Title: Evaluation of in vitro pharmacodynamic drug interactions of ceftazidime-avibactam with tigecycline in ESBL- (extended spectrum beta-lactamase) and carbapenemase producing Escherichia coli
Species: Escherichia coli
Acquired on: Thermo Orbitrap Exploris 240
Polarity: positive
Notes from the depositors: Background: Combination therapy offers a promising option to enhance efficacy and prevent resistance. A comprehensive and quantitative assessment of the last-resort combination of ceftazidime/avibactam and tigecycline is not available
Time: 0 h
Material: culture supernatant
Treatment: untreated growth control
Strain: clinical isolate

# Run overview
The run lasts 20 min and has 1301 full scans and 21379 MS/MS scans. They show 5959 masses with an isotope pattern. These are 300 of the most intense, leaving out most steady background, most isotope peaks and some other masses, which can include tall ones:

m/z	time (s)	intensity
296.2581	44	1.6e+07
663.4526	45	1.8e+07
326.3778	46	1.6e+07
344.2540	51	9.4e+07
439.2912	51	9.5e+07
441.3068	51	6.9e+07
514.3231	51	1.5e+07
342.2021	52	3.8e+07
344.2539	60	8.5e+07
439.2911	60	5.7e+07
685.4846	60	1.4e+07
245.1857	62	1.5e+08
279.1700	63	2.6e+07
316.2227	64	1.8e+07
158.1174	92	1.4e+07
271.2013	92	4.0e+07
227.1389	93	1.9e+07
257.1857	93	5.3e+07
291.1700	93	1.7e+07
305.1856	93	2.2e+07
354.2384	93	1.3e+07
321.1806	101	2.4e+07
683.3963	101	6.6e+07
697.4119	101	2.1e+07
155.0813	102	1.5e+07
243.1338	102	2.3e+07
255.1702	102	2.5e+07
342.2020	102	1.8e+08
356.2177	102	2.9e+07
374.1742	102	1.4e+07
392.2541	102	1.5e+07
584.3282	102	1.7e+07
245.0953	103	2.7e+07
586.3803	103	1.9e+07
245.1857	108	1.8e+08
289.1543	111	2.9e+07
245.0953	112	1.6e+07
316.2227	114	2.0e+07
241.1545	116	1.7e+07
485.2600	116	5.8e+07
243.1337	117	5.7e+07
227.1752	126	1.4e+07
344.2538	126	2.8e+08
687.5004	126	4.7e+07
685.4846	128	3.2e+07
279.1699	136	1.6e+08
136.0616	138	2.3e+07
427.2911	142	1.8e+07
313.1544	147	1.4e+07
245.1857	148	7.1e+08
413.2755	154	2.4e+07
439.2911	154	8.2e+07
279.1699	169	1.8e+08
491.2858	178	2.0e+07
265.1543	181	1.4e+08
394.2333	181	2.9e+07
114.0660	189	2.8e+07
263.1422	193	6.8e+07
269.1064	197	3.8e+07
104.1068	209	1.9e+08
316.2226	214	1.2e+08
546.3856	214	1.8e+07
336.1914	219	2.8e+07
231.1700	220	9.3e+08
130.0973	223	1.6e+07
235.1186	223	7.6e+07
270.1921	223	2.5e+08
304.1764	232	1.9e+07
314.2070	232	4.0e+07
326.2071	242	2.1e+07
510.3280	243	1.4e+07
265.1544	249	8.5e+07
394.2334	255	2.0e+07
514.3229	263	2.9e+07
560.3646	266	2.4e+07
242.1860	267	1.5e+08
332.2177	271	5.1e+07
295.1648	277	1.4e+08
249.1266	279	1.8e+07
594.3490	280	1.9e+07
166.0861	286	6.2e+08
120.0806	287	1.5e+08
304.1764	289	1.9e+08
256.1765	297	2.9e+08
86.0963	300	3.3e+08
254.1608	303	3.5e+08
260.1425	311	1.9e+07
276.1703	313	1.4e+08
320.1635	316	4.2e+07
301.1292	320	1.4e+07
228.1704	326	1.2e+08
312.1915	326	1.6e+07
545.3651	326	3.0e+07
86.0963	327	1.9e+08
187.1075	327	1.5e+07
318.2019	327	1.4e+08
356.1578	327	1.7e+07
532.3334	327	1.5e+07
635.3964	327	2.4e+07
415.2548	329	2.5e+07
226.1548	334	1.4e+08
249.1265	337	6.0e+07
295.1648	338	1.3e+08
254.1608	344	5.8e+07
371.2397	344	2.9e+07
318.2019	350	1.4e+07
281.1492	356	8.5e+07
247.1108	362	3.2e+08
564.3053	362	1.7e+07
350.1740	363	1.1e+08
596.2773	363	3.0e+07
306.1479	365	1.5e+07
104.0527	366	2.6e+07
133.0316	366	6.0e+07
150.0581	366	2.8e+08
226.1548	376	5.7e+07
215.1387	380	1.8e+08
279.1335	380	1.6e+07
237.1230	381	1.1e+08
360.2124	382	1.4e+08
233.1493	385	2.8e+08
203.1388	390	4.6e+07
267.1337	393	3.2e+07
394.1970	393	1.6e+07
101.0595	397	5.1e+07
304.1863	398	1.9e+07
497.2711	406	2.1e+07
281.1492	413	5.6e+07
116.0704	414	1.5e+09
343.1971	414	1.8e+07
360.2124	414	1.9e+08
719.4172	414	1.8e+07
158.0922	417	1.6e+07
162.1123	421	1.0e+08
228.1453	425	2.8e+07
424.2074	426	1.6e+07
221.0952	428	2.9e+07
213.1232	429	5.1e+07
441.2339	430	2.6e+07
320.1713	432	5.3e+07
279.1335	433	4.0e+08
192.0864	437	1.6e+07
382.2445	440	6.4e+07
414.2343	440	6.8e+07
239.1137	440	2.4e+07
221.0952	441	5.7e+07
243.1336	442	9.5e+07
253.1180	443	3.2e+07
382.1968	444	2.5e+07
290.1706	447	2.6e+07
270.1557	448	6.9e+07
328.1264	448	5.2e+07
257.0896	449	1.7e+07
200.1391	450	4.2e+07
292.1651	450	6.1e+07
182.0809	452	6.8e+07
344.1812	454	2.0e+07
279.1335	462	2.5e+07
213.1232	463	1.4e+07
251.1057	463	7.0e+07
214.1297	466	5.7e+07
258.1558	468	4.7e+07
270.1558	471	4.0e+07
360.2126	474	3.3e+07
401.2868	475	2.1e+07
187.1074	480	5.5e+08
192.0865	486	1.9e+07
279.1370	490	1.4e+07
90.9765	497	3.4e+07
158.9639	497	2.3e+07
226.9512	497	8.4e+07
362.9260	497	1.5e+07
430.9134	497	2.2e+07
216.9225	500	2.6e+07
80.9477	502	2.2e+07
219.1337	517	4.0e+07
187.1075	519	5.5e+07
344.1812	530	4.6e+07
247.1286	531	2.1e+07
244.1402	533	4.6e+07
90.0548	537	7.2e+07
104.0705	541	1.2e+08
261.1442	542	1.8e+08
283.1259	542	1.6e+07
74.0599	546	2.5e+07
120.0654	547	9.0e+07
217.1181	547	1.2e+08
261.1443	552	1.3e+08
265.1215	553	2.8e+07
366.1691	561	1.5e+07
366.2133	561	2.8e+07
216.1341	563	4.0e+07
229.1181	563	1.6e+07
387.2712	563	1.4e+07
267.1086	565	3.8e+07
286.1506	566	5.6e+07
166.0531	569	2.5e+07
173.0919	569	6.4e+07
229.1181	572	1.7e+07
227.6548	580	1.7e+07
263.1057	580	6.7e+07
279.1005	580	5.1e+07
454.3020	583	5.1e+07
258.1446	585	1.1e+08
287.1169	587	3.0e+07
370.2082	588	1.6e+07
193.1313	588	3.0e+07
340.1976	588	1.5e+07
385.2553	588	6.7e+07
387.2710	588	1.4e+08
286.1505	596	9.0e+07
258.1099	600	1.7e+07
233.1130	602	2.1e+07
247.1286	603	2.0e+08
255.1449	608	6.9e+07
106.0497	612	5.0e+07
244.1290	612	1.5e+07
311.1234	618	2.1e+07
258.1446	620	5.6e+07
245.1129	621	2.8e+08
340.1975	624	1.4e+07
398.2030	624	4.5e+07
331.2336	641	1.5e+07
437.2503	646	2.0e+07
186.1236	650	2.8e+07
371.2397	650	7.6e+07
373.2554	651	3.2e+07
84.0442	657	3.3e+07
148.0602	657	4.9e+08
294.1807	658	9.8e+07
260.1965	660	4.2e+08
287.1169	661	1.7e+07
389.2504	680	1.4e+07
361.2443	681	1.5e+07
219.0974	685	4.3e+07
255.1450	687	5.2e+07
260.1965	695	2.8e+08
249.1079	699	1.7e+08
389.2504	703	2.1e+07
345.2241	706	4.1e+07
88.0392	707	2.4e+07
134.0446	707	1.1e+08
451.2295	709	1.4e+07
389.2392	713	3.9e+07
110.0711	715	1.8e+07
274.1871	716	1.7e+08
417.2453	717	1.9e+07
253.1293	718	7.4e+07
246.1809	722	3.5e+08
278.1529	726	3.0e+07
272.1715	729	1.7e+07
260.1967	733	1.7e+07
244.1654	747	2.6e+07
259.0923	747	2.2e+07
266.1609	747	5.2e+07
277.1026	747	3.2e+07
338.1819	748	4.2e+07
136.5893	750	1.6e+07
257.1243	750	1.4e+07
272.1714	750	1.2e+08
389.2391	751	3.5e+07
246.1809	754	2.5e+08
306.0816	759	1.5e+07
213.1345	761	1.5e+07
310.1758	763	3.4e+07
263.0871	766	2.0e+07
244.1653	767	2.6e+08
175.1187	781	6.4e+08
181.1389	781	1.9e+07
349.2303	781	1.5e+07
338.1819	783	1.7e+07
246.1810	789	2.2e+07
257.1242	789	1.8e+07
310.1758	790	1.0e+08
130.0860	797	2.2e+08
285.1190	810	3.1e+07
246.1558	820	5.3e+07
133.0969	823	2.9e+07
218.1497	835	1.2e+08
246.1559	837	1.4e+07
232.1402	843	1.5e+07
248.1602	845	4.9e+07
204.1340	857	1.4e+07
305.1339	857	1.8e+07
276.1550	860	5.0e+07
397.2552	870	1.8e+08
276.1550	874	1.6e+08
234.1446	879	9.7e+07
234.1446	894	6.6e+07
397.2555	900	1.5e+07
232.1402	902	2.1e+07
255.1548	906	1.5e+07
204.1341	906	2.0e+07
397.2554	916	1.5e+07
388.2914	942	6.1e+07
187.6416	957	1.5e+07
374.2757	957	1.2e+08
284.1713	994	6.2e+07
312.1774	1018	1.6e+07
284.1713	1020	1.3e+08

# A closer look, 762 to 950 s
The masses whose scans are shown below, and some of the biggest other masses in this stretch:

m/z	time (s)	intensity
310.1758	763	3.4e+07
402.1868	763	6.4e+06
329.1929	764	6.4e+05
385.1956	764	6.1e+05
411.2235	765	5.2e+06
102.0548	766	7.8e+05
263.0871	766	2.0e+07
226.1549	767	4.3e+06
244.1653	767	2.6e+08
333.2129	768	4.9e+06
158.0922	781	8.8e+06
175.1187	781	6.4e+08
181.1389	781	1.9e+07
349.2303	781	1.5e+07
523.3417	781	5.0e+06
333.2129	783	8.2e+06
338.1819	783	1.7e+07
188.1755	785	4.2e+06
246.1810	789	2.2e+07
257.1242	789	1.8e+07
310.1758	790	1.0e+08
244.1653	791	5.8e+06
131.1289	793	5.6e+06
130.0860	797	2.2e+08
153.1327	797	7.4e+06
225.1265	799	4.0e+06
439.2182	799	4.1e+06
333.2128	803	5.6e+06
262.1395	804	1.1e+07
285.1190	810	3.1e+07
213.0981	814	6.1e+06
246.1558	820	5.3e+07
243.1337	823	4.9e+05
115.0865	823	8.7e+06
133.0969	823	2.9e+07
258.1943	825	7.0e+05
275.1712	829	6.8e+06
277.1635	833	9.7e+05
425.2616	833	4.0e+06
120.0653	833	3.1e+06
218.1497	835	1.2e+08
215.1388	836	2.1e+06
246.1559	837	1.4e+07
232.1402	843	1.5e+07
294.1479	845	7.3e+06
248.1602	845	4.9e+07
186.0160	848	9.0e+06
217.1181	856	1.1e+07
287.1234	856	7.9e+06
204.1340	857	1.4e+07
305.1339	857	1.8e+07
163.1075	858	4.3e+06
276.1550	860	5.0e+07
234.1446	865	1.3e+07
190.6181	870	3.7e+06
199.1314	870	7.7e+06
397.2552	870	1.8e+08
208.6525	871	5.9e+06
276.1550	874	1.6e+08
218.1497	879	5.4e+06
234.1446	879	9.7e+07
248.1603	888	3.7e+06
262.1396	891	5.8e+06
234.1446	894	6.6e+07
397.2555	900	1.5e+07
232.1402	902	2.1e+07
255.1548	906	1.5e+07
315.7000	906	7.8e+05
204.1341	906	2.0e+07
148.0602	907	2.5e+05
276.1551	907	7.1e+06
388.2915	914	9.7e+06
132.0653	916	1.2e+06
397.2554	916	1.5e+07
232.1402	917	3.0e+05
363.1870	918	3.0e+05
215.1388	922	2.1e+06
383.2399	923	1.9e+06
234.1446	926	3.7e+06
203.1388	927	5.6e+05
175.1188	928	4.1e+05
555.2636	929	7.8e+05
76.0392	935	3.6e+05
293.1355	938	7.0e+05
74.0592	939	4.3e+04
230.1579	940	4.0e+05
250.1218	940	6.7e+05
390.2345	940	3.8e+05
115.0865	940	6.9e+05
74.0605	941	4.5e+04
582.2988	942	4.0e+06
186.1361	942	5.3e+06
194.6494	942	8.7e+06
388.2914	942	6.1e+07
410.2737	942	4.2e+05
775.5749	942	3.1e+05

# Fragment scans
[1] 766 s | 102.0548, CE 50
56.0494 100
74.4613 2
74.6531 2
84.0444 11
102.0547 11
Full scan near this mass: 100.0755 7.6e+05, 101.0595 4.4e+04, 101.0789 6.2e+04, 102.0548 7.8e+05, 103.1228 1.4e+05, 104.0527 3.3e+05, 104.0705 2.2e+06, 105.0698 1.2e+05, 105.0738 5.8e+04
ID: The ion is C4H8NO2+. Possibly formed in the source.
Peak assignments: 56.0494: C3H6N+ loss of CH2O2; 84.0444: C4H6NO+ loss of H2O; 102.0547: C4H8NO2+ (precursor)

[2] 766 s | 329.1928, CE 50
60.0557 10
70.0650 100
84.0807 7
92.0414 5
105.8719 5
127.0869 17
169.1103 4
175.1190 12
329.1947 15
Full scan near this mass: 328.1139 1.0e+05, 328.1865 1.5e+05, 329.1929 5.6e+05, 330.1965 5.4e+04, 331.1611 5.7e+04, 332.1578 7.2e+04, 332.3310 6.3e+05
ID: [M+H]+ of C13H24N6O4; a weak lead is H-Gly-Pro-Arg-OH, NCC(=O)N1CCCC1C(=O)NC(CCCN=C(N)N)C(=O)O or something close to it. Class: Polypeptides.
Peak assignments: 70.0650: C4H8N+; 84.0807: C5H10N+; 127.0869: C6H11N2O+; 175.1190: C6H15N4O2+; 329.1947: C13H25N6O4+ (precursor)

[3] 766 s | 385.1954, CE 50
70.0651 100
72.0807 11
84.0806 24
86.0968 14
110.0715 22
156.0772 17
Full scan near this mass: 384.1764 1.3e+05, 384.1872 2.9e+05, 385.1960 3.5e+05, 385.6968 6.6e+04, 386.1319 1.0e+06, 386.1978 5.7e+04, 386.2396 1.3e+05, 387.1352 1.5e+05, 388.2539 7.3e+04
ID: Low-mass fragments fit 110.0715 C5H8N3+, 86.0968 C5H12N+, 84.0806 C5H10N+, 72.0807 C4H10N+, 70.0651 C4H8N+. Possible markers: 110.0715 (histidine immonium), 84.0806 (lysine or pipecolate immonium), 70.0651 (proline immonium).

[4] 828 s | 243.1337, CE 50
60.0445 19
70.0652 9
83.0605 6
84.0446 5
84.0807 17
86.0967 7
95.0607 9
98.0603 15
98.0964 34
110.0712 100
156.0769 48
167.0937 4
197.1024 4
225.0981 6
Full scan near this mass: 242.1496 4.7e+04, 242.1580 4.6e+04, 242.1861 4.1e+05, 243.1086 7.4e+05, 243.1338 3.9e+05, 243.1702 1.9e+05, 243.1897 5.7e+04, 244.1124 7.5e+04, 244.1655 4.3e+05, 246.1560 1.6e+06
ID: The ion is C11H19N2O4+. A better scan would help confirm this. The spectrum may be mixed.

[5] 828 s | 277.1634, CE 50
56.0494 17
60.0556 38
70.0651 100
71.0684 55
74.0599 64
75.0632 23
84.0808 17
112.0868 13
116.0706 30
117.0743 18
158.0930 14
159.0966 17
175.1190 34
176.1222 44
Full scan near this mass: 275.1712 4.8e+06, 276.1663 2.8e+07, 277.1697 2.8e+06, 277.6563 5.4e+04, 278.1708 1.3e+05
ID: Low-mass fragments fit 116.0706 C5H10NO2+, 112.0868 C5H10N3+, 84.0808 C5H10N+, 74.0599 C3H8NO+, 70.0651 C4H8N+, 56.0494 C3H6N+. Possible markers: 84.0808 (lysine or pipecolate immonium), 70.0651 (proline immonium). The spectrum may be mixed.

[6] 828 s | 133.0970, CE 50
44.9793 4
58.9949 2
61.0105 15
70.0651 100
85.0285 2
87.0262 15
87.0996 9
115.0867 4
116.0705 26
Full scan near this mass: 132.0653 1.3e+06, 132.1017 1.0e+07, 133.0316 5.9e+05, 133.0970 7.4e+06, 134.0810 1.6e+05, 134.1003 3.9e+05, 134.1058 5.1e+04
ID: Likely Ornithine, NCCCC(N)C(=O)O (C5H12N2O2, [M+H]+). Class: Carboxylic acids and derivatives.
Structure candidates for C5H12N2O2 [M+H]+, most likely first: 80% Ornithine, NCCCC(N)C(=O)O; 20% none of these
Peak assignments: 70.0651: C4H8N+ loss of CH5NO2; 116.0705: C5H10NO2+ loss of NH3

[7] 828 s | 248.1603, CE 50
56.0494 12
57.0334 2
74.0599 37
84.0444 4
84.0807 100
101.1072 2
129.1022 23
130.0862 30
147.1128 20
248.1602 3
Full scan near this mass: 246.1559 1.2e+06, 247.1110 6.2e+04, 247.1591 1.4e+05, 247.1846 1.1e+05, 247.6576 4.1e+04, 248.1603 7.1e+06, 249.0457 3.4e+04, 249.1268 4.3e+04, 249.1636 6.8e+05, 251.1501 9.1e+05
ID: [M+H]+ of C10H21N3O4; probably Thr-Lys, CC(O)C(N)C(=O)NC(CCCCN)C(=O)O or a near isomer. Class: Carboxylic acids and derivatives.
Peak assignments: 56.0494: C3H6N+; 74.0599: C3H8NO+; 84.0807: C5H10N+; 129.1022: C6H13N2O+; 130.0862: C6H12NO2+; 147.1128: C6H15N2O2+; 248.1602: C10H22N3O4+ (precursor)

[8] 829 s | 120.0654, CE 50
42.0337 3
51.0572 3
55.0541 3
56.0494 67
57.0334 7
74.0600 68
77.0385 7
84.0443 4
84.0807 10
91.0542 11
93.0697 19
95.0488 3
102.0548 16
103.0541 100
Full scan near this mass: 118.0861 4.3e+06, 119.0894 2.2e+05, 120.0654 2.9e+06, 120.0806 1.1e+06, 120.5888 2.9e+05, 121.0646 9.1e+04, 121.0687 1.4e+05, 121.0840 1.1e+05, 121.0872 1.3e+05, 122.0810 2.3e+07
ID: The ion is C4H10NO3+. Class: Carboxylic acids and derivatives.
Peak assignments: 56.0494: C3H6N+ loss of CH2O2 + H2O; 57.0334: C3H5O+ loss of CH5NO2; 74.0600: C3H8NO+ loss of CH2O2; 102.0548: C4H8NO2+ loss of H2O

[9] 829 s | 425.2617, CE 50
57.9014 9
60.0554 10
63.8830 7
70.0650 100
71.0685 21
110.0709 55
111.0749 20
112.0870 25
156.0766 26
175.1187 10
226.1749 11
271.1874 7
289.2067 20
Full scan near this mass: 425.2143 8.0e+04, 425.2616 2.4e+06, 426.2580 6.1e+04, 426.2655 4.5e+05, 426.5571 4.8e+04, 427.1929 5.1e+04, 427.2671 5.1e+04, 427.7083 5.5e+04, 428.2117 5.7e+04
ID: [M+H]+ of C18H32N8O4; a weak lead is CCC(C)C(NC(=O)C(N)CCCN=C(N)N)C(=O)NC(Cc1cnc[nH]1)C(=O)O or something close to it. Class: Polypeptides. A better scan would help confirm this.
Structure candidates for C18H32N8O4 [M+H]+, most likely first: 6% CCC(C)C(NC(=O)C(N)CCCN=C(N)N)C(=O)NC(Cc1cnc[nH]1)C(=O)O; 5% CC(C)CC(NC(=O)C(N)CCCN=C(N)N)C(=O)NC(Cc1cnc[nH]1)C(=O)O; 89% none of these
Peak assignments: 70.0650: C4H8N+; 110.0709: C5H8N3+; 112.0870: C5H10N3+; 156.0766: C6H10N3O2+; 175.1187: C6H15N4O2+; 271.1874: C11H23N6O2+

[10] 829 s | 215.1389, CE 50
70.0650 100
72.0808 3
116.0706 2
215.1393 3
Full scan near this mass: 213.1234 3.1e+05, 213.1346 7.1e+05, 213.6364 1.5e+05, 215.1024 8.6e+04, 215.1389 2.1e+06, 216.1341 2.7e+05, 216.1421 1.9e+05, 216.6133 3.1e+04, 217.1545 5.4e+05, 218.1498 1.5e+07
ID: [M+H]+ of C10H18N2O3; probably H-Pro-Val-OH, CC(C)C(NC(=O)C1CCCN1)C(=O)O or a near isomer. Class: Carboxylic acids and derivatives.
Peak assignments: 70.0650: C4H8N+; 215.1393: C10H19N2O3+ (precursor)

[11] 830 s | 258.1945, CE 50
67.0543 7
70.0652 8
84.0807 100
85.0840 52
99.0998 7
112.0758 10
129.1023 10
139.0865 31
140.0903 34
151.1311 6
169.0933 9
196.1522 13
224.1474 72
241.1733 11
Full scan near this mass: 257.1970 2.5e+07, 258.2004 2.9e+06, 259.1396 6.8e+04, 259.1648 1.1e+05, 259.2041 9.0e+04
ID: Low-mass fragments fit 129.1023 C6H13N2O+, 84.0807 C5H10N+, 70.0652 C4H8N+, 67.0543 C5H7+. Possible markers: 84.0807 (lysine or pipecolate immonium). The spectrum may be mixed.

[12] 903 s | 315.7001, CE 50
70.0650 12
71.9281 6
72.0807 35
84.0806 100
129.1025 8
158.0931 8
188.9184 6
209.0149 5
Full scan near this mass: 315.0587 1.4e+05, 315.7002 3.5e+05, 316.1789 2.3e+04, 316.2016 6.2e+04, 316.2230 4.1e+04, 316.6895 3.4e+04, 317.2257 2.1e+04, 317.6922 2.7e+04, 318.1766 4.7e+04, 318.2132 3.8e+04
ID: Low-mass fragments fit 84.0806 C5H10N+, 72.0807 C4H10N+, 70.0650 C4H8N+. Possible markers: 84.0806 (lysine or pipecolate immonium).

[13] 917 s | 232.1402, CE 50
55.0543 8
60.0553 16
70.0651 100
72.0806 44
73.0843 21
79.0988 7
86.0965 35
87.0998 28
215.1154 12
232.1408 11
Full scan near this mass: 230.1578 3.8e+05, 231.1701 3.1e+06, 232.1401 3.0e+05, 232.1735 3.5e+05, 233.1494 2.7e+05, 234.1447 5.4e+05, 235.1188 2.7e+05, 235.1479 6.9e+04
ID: [M+H]+ of C8H17N5O3; a weak lead is Arginylglycine, N=C(N)NCCCC(N)C(=O)NCC(=O)O or something close to it. Class: Carboxylic acids and derivatives. A better scan would help confirm this. The spectrum may be mixed.
Peak assignments: 55.0543: C4H7+; 70.0651: C4H8N+; 72.0806: C4H10N+; 86.0965: C5H12N+; 232.1408: C8H18N5O3+ (precursor)

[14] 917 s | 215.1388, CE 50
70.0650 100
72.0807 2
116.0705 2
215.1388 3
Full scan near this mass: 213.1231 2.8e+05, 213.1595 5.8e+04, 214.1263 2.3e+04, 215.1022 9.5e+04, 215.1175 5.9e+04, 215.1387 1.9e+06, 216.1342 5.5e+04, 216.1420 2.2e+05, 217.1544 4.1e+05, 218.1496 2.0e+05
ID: [M+H]+ of C10H18N2O3; probably H-Pro-Val-OH, CC(C)C(NC(=O)C1CCCN1)C(=O)O or a near isomer. Class: Carboxylic acids and derivatives.
Peak assignments: 70.0650: C4H8N+; 215.1388: C10H19N2O3+ (precursor)

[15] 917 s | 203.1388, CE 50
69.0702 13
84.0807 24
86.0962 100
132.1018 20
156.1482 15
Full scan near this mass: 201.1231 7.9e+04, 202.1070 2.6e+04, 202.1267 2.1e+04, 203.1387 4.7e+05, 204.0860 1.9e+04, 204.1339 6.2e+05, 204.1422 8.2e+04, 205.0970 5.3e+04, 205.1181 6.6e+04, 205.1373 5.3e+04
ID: Likely formula C9H18N2O3 ([M+H]+, ion C9H19N2O3+). Class: Carboxylic acids and derivatives.
Peak assignments: 69.0702: C5H9+; 84.0807: C5H10N+; 86.0962: C5H12N+; 132.1018: C6H14NO2+ loss of C3H5NO

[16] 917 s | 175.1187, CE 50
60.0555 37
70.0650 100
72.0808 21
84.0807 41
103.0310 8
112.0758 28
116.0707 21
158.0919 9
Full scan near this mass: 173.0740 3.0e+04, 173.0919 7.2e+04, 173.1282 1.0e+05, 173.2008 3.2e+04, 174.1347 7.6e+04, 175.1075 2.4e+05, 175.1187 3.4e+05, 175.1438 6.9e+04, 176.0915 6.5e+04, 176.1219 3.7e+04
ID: Likely Arginine, NC(N)=NCCCC(N)C(=O)O (C6H14N4O2, [M+H]+). Class: Carboxylic acids and derivatives.
Structure candidates for C6H14N4O2 [M+H]+, most likely first: 80% Arginine, NC(N)=NCCCC(N)C(=O)O; 20% none of these
Peak assignments: 70.0650: C4H8N+; 72.0808: C4H10N+; 84.0807: C5H10N+ loss of CH5N3O2; 116.0707: C5H10NO2+ (piece *CCCC(N)C(=O)O); 158.0919: C6H12N3O2+ loss of NH3

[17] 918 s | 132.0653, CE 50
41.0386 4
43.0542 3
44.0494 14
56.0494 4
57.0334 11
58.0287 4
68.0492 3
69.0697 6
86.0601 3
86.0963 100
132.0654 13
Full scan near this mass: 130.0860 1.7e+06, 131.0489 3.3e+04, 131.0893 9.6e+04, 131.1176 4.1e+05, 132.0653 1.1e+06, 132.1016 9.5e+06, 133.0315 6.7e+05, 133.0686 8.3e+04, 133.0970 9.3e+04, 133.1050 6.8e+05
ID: The ion is C5H10NO3+. Much of the strong signal is not assigned to this ion. The spectrum may be mixed.

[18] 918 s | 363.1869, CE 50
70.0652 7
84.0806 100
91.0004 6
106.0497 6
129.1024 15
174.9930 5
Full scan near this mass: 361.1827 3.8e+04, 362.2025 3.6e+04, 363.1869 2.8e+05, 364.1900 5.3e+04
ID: Tentative composition C14H27N4O7+.
Structure candidates for C14H26N4O7 [M+H]+, most likely first: 11% Lys-Ser-Glu, NCCCCC(N)C(=O)NC(CO)C(=O)NC(CCC(=O)O)C(=O)O; 6% Lys-Asp-Thr, CC(O)C(NC(=O)C(CC(=O)O)NC(=O)C(N)CCCCN)C(=O)O; 4% Ser-Glu-Lys, NCCCCC(NC(=O)C(CCC(=O)O)NC(=O)C(N)CO)C(=O)O; 4% Glu-Lys-Ser, NCCCCC(NC(=O)C(N)CCC(=O)O)C(=O)NC(CO)C(=O)O; 75% none of these
Peak assignments: 70.0652: C4H8N+; 84.0806: C5H10N+; 106.0497: C3H8NO3+; 129.1024: C6H13N2O+

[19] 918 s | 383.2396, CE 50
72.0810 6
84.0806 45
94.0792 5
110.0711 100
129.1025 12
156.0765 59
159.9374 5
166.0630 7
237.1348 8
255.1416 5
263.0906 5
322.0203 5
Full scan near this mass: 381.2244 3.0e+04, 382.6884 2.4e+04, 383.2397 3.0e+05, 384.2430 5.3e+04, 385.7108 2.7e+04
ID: [M+H]+ of C17H30N6O4; a weak lead is CC(C)C(NC(=O)C(N)CCCCN)C(=O)NC(Cc1cnc[nH]1)C(=O)O or something close to it. Class: Polypeptides.
Peak assignments: 72.0810: C4H10N+; 84.0806: C5H10N+; 110.0711: C5H8N3+; 129.1025: C6H13N2O+; 156.0765: C6H10N3O2+; 237.1348: C11H17N4O2+

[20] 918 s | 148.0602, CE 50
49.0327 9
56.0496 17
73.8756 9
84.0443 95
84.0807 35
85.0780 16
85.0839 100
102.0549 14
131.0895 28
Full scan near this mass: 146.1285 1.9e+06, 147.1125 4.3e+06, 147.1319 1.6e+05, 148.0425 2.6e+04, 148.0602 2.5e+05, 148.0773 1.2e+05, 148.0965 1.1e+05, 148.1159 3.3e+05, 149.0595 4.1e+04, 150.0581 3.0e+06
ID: The ion is C5H10NO4+. Possibly formed in the source. The spectrum may be mixed.

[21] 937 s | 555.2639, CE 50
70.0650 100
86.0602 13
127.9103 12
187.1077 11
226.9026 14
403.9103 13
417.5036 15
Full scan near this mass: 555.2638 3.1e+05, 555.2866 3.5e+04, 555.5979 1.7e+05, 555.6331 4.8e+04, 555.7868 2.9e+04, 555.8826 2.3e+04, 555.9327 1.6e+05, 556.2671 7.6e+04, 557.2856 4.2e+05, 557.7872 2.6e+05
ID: Tentative formulas, best first: C37H35N2O3+ 0.10. Low-mass fragments fit 86.0602 C4H8NO+, 70.0650 C4H8N+. Possible markers: 70.0650 (proline immonium).

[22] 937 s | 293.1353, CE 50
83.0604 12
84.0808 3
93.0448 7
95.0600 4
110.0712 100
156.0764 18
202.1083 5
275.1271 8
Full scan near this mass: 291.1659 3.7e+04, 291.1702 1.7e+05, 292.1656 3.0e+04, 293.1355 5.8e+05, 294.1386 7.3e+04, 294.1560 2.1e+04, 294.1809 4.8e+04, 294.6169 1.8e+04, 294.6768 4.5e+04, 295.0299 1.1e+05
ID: [M+H]+ of C12H16N6O3; probably His-his, NC(Cc1c[nH]cn1)C(=O)NC(Cc1c[nH]cn1)C(=O)O or a near isomer. Class: Carboxylic acids and derivatives.
Peak assignments: 83.0604: C4H7N2+; 93.0448: C5H5N2+; 110.0712: C5H8N3+; 156.0764: C6H10N3O2+; 202.1083: C10H12N5+ loss of C2H5NO3

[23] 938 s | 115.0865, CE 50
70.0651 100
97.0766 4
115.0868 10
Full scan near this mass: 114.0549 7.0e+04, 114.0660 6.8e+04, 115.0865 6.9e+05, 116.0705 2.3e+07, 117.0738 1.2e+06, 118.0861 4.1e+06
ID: The ion is C5H11N2O+. Class: Carboxylic acids and derivatives.
Structure candidates, most likely first: 27% 3-aminopiperidin-2-one, NC1CCCNC1=O as [M+H]+; 27% Ornithine, NCCCC(N)C(=O)O as [M+H-H2O]+; 7% prolinamide, NC(=O)C1CCCN1 as [M+H]+; 39% none of these
Peak assignments: 70.0651: C4H8N+ loss of CH3NO; 115.0868: C5H11N2O+ (precursor)

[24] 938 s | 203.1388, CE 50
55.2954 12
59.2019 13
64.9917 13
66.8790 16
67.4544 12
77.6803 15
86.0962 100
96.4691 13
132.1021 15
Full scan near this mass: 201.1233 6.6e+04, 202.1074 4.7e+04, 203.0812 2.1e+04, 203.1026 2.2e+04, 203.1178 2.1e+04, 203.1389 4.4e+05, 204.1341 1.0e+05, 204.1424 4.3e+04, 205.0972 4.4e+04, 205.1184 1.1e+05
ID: The ion is C9H19N2O3+. Class: Carboxylic acids and derivatives.
Structure candidates for C9H18N2O3 [M+H]+, most likely first: 43% Ala-Leu, CC(C)CC(NC(=O)C(C)N)C(=O)O; 6% Leu-ala, CC(C)CC(N)C(=O)NC(C)C(=O)O; 4% H-Beta-Ala-Leu-OH, CC(C)CC(NC(=O)CCN)C(=O)O; 47% none of these
Peak assignments: 86.0962: C5H12N+; 132.1021: C6H14NO2+ loss of C3H5NO

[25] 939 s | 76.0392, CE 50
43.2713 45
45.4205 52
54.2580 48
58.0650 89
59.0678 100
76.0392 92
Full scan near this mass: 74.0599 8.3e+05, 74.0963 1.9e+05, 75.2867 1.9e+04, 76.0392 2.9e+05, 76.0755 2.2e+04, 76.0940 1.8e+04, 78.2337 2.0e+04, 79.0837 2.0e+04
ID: Tentative composition C2H6NO2+. Much of the strong signal is not assigned to this ion.

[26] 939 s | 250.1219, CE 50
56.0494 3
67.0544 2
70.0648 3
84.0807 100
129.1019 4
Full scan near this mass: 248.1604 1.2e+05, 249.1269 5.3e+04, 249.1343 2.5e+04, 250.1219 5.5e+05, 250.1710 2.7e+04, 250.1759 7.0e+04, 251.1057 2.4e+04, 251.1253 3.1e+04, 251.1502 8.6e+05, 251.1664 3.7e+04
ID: [M+H]+ of C9H19N3O3S; a weak lead is lysylcysteine, NCCCCC(N)C(=O)NC(CS)C(=O)O or something close to it. Class: Carboxylic acids and derivatives.
Peak assignments: 84.0807: C5H10N+

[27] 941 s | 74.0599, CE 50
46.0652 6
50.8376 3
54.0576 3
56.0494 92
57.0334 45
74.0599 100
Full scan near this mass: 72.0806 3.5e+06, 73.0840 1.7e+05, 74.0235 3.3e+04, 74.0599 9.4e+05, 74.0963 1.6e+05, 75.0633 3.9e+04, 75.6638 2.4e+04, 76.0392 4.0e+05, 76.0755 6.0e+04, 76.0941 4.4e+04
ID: Likely formula C3H7NO ([M+H]+, ion C3H8NO+).
Structure candidates for C3H7NO [M+H]+, most likely first: 39% Aminoacetone, CC(=O)CN; 9% Propanamide, CCC(N)=O; 3% 2-aminoprop-2-en-1-ol, C=C(N)CO; 49% none of these
Peak assignments: 46.0652: C2H8N+ loss of CO; 56.0494: C3H6N+ loss of H2O; 57.0334: C3H5O+ loss of NH3; 74.0599: C3H8NO+ (precursor)

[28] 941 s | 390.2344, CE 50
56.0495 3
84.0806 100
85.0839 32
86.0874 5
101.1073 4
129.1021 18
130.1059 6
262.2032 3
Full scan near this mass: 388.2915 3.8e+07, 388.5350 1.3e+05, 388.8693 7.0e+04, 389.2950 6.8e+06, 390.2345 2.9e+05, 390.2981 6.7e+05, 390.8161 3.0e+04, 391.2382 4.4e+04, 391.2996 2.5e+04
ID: [M+H]+ of C16H31N5O6; a weak lead is aspartyllysyllysine, NCCCCC(NC(=O)C(CCCCN)NC(=O)C(N)CC(=O)O)C(=O)O or something close to it. The spectrum may be mixed.
Peak assignments: 84.0806: C5H10N+; 129.1021: C6H13N2O+

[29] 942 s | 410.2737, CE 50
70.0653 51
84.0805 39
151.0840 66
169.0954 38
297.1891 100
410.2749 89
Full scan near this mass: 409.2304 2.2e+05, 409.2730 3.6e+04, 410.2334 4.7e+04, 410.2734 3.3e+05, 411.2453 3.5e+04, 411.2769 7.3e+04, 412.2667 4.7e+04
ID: Likely formula C18H37N5O4 ([M+Na]+, ion C18H37N5NaO4+). A better scan would help confirm this.
Peak assignments: 70.0653: C4H8N+; 84.0805: C5H10N+; 151.0840: C6H12N2NaO+; 297.1891: C12H26N4NaO3+; 410.2749: C18H37N5NaO4+ (precursor)

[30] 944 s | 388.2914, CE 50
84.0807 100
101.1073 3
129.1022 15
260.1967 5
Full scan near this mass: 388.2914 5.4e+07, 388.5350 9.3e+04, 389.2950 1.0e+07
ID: Appears at about the same time as scan 29, and together they fit one molecule, C18H37N5O4, as [M+Na]+ there and [M+H]+ here. That would make the ion C18H38N5O4+.
Structure candidates for C18H37N5O4 [M+H]+, most likely first: 13% lysylleucyllysine, CC(C)CC(NC(=O)C(N)CCCCN)C(=O)NC(CCCCN)C(=O)O; 4% leucyllysyllysine, CC(C)CC(N)C(=O)NC(CCCCN)C(=O)NC(CCCCN)C(=O)O; 4% lysylisoleucyllysine, CCC(C)C(NC(=O)C(N)CCCCN)C(=O)NC(CCCCN)C(=O)O; 79% none of these
Peak assignments: 84.0807: C5H10N+; 129.1022: C6H13N2O+; 260.1967: C12H26N3O3+

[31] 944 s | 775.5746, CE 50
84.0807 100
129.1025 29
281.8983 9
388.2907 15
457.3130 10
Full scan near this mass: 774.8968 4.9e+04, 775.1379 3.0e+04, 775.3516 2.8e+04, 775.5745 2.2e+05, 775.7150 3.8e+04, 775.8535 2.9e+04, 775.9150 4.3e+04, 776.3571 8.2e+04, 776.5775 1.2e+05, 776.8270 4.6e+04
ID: Tentative composition C36H75N10O8+.
Peak assignments: 84.0807: C5H10N+; 129.1025: C6H13N2O+; 388.2907: C18H38N5O4+; 457.3130: C21H41N6O5+

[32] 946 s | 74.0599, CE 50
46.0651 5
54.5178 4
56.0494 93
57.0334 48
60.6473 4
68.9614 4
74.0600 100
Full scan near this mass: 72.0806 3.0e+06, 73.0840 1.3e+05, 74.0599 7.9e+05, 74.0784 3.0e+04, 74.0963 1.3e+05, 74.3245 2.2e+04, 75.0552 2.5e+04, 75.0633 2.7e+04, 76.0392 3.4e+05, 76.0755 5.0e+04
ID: Likely formula C3H7NO ([M+H]+, ion C3H8NO+).
Structure candidates for C3H7NO [M+H]+, most likely first: 39% Aminoacetone, CC(=O)CN; 9% Propanamide, CCC(N)=O; 3% 2-aminoprop-2-en-1-ol, C=C(N)CO; 49% none of these
Peak assignments: 46.0651: C2H8N+ loss of CO; 56.0494: C3H6N+ loss of H2O; 57.0334: C3H5O+ loss of NH3; 74.0600: C3H8NO+ (precursor)

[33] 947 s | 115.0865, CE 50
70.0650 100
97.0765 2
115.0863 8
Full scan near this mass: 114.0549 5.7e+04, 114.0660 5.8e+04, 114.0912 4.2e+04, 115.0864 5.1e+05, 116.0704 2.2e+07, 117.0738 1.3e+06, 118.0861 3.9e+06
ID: The ion is C5H11N2O+. Class: Carboxylic acids and derivatives.
Structure candidates, most likely first: 27% 3-aminopiperidin-2-one, NC1CCCNC1=O as [M+H]+; 27% Ornithine, NCCCC(N)C(=O)O as [M+H-H2O]+; 7% prolinamide, NC(=O)C1CCCN1 as [M+H]+; 39% none of these
Peak assignments: 70.0650: C4H8N+ loss of CH3NO; 115.0863: C5H11N2O+ (precursor)

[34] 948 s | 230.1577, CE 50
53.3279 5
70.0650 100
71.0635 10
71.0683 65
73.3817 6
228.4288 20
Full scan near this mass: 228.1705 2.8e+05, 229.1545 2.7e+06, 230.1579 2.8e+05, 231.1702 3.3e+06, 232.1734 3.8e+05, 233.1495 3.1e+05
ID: Likely formula C11H20N2O3 ([M+H]+, ion C11H21N2O3+). What was isolated is the M+1 isotope of that ion.

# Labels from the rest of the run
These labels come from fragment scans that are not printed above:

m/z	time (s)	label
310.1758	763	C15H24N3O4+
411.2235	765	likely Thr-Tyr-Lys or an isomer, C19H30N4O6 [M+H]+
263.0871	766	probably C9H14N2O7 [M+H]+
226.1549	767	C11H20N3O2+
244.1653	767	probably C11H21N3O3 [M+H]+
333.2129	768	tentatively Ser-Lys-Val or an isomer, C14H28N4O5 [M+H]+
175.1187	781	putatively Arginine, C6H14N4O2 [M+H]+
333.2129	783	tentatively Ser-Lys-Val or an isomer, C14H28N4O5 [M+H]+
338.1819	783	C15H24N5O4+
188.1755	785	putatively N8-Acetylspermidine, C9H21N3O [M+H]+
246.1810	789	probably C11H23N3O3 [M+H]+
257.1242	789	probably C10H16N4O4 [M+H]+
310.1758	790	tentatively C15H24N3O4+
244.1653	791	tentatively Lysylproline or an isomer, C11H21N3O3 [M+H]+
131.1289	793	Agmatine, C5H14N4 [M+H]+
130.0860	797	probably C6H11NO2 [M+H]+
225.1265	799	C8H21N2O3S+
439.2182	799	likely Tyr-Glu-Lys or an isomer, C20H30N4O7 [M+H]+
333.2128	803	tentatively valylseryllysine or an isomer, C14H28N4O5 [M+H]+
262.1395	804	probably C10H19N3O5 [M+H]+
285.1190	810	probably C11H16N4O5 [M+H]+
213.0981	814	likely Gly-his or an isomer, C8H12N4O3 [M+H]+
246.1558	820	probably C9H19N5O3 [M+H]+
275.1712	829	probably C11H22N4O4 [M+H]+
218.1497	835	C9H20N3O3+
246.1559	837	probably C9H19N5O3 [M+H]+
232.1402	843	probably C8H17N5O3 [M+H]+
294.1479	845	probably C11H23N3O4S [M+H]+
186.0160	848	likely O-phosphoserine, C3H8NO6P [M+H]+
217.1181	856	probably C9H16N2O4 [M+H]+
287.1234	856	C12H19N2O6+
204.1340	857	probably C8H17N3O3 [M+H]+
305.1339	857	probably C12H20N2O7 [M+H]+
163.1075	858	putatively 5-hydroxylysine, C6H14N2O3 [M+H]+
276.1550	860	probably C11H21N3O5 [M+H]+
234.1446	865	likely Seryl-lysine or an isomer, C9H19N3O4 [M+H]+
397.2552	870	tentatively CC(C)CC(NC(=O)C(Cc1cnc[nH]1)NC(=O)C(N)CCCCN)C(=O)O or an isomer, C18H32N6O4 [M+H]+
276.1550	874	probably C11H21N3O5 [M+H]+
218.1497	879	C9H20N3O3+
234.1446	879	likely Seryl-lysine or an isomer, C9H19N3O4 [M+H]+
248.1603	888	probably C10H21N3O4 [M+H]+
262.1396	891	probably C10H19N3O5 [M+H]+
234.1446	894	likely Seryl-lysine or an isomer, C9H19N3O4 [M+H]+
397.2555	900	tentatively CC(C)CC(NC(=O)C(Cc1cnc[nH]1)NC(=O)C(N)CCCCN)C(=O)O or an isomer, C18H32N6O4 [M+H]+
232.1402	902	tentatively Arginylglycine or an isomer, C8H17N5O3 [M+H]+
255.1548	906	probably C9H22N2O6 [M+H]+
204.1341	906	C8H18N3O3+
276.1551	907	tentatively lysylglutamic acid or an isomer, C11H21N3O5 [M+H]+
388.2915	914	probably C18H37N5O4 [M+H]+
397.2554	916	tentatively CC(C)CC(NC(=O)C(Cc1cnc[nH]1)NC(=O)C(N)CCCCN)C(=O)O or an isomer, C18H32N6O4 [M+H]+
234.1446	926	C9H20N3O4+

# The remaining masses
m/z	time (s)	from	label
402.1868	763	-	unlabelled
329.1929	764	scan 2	tentatively H-Gly-Pro-Arg-OH or an isomer, C13H24N6O4 [M+H]+
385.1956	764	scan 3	unlabelled
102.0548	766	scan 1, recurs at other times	C4H8NO2+ (perhaps background, or a peak's tail)
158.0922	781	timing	probably [M+H-NH3]+ of the molecule that gives 175.1187 (putatively Arginine)
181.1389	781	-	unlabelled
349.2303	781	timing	probably [2M+H]+ of the molecule that gives 175.1187 (putatively Arginine)
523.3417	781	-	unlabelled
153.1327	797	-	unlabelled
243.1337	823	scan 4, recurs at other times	probably C11H19N2O4+ (the spectrum may be mixed) (perhaps background, or a peak's tail)
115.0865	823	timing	probably [M+H-H2O]+ of the molecule that gives 133.0969 (likely Ornithine)
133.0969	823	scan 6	likely Ornithine, C5H12N2O2 [M+H]+
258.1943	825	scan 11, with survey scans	probably an isotope peak of 257.1969
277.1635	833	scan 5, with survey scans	probably an isotope peak of 276.1662
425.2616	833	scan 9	tentatively CCC(C)C(NC(=O)C(N)CCCN=C(N)N)C(=O)NC(Cc1cnc[nH]1)C(=O)O or an isomer, C18H32N8O4 [M+H]+
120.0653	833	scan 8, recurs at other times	C4H10NO3+ (perhaps background, or a peak's tail)
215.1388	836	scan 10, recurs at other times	likely H-Pro-Val-OH or an isomer, C10H18N2O3 [M+H]+ (perhaps background, or a peak's tail)
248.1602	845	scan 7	likely Thr-Lys or an isomer, C10H21N3O4 [M+H]+
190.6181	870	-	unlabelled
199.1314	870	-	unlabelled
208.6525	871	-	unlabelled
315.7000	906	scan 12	unlabelled
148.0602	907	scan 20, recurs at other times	probably C5H10NO4+ (the spectrum may be mixed) (perhaps background, or a peak's tail)
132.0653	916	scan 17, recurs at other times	probably C5H10NO3+ (the spectrum may be mixed) (perhaps background, or a peak's tail)
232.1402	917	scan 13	tentatively Arginylglycine or an isomer, C8H17N5O3 [M+H]+ (the spectrum may be mixed)
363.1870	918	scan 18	tentatively C14H27N4O7+
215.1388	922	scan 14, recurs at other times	likely H-Pro-Val-OH or an isomer, C10H18N2O3 [M+H]+ (perhaps background, or a peak's tail)
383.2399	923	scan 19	tentatively CC(C)C(NC(=O)C(N)CCCCN)C(=O)NC(Cc1cnc[nH]1)C(=O)O or an isomer, C17H30N6O4 [M+H]+
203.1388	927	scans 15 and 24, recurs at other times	probably C9H18N2O3 [M+H]+ (perhaps background, or a peak's tail)
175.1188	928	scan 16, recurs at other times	likely Arginine, C6H14N4O2 [M+H]+ (perhaps background, or a peak's tail)
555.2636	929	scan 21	unlabelled
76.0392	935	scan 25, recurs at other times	tentatively C2H6NO2+ (the spectrum may be mixed) (perhaps background, or a peak's tail)
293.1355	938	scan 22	likely His-his or an isomer, C12H16N6O3 [M+H]+
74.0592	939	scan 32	probably C3H7NO [M+H]+
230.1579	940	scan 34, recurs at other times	perhaps an isotope peak of C11H21N2O3+ (perhaps background, or a peak's tail)
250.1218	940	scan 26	tentatively lysylcysteine or an isomer, C9H19N3O3S [M+H]+
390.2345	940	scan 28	tentatively aspartyllysyllysine or an isomer, C16H31N5O6 [M+H]+ (the spectrum may be mixed)
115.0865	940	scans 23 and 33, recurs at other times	C5H11N2O+ (perhaps background, or a peak's tail)
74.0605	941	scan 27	probably C3H7NO [M+H]+
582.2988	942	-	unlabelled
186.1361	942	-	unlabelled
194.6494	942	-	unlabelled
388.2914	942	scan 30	probably C18H37N5O4 [M+H]+
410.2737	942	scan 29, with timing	probably [M+Na]+ of the molecule that gives 388.2914 (C18H37N5O4)
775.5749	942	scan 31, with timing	probably [2M+H]+ of the molecule that gives 388.2914 (C18H37N5O4)

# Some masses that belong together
- At 781 s, 3 masses probably come from one molecule, putatively Arginine (C6H14N4O2): 175.1187 [M+H]+, 349.2303 [2M+H]+ and 158.0922 [M+H-NH3]+.
- At 823 s, 2 masses probably come from one molecule, likely Ornithine (C5H12N2O2): 133.0969 [M+H]+ and 115.0865 [M+H-H2O]+.
- At 942 s, 3 masses probably come from one molecule, C18H37N5O4: 388.2914 [M+H]+, 410.2737 [M+Na]+ and 775.5749 [2M+H]+.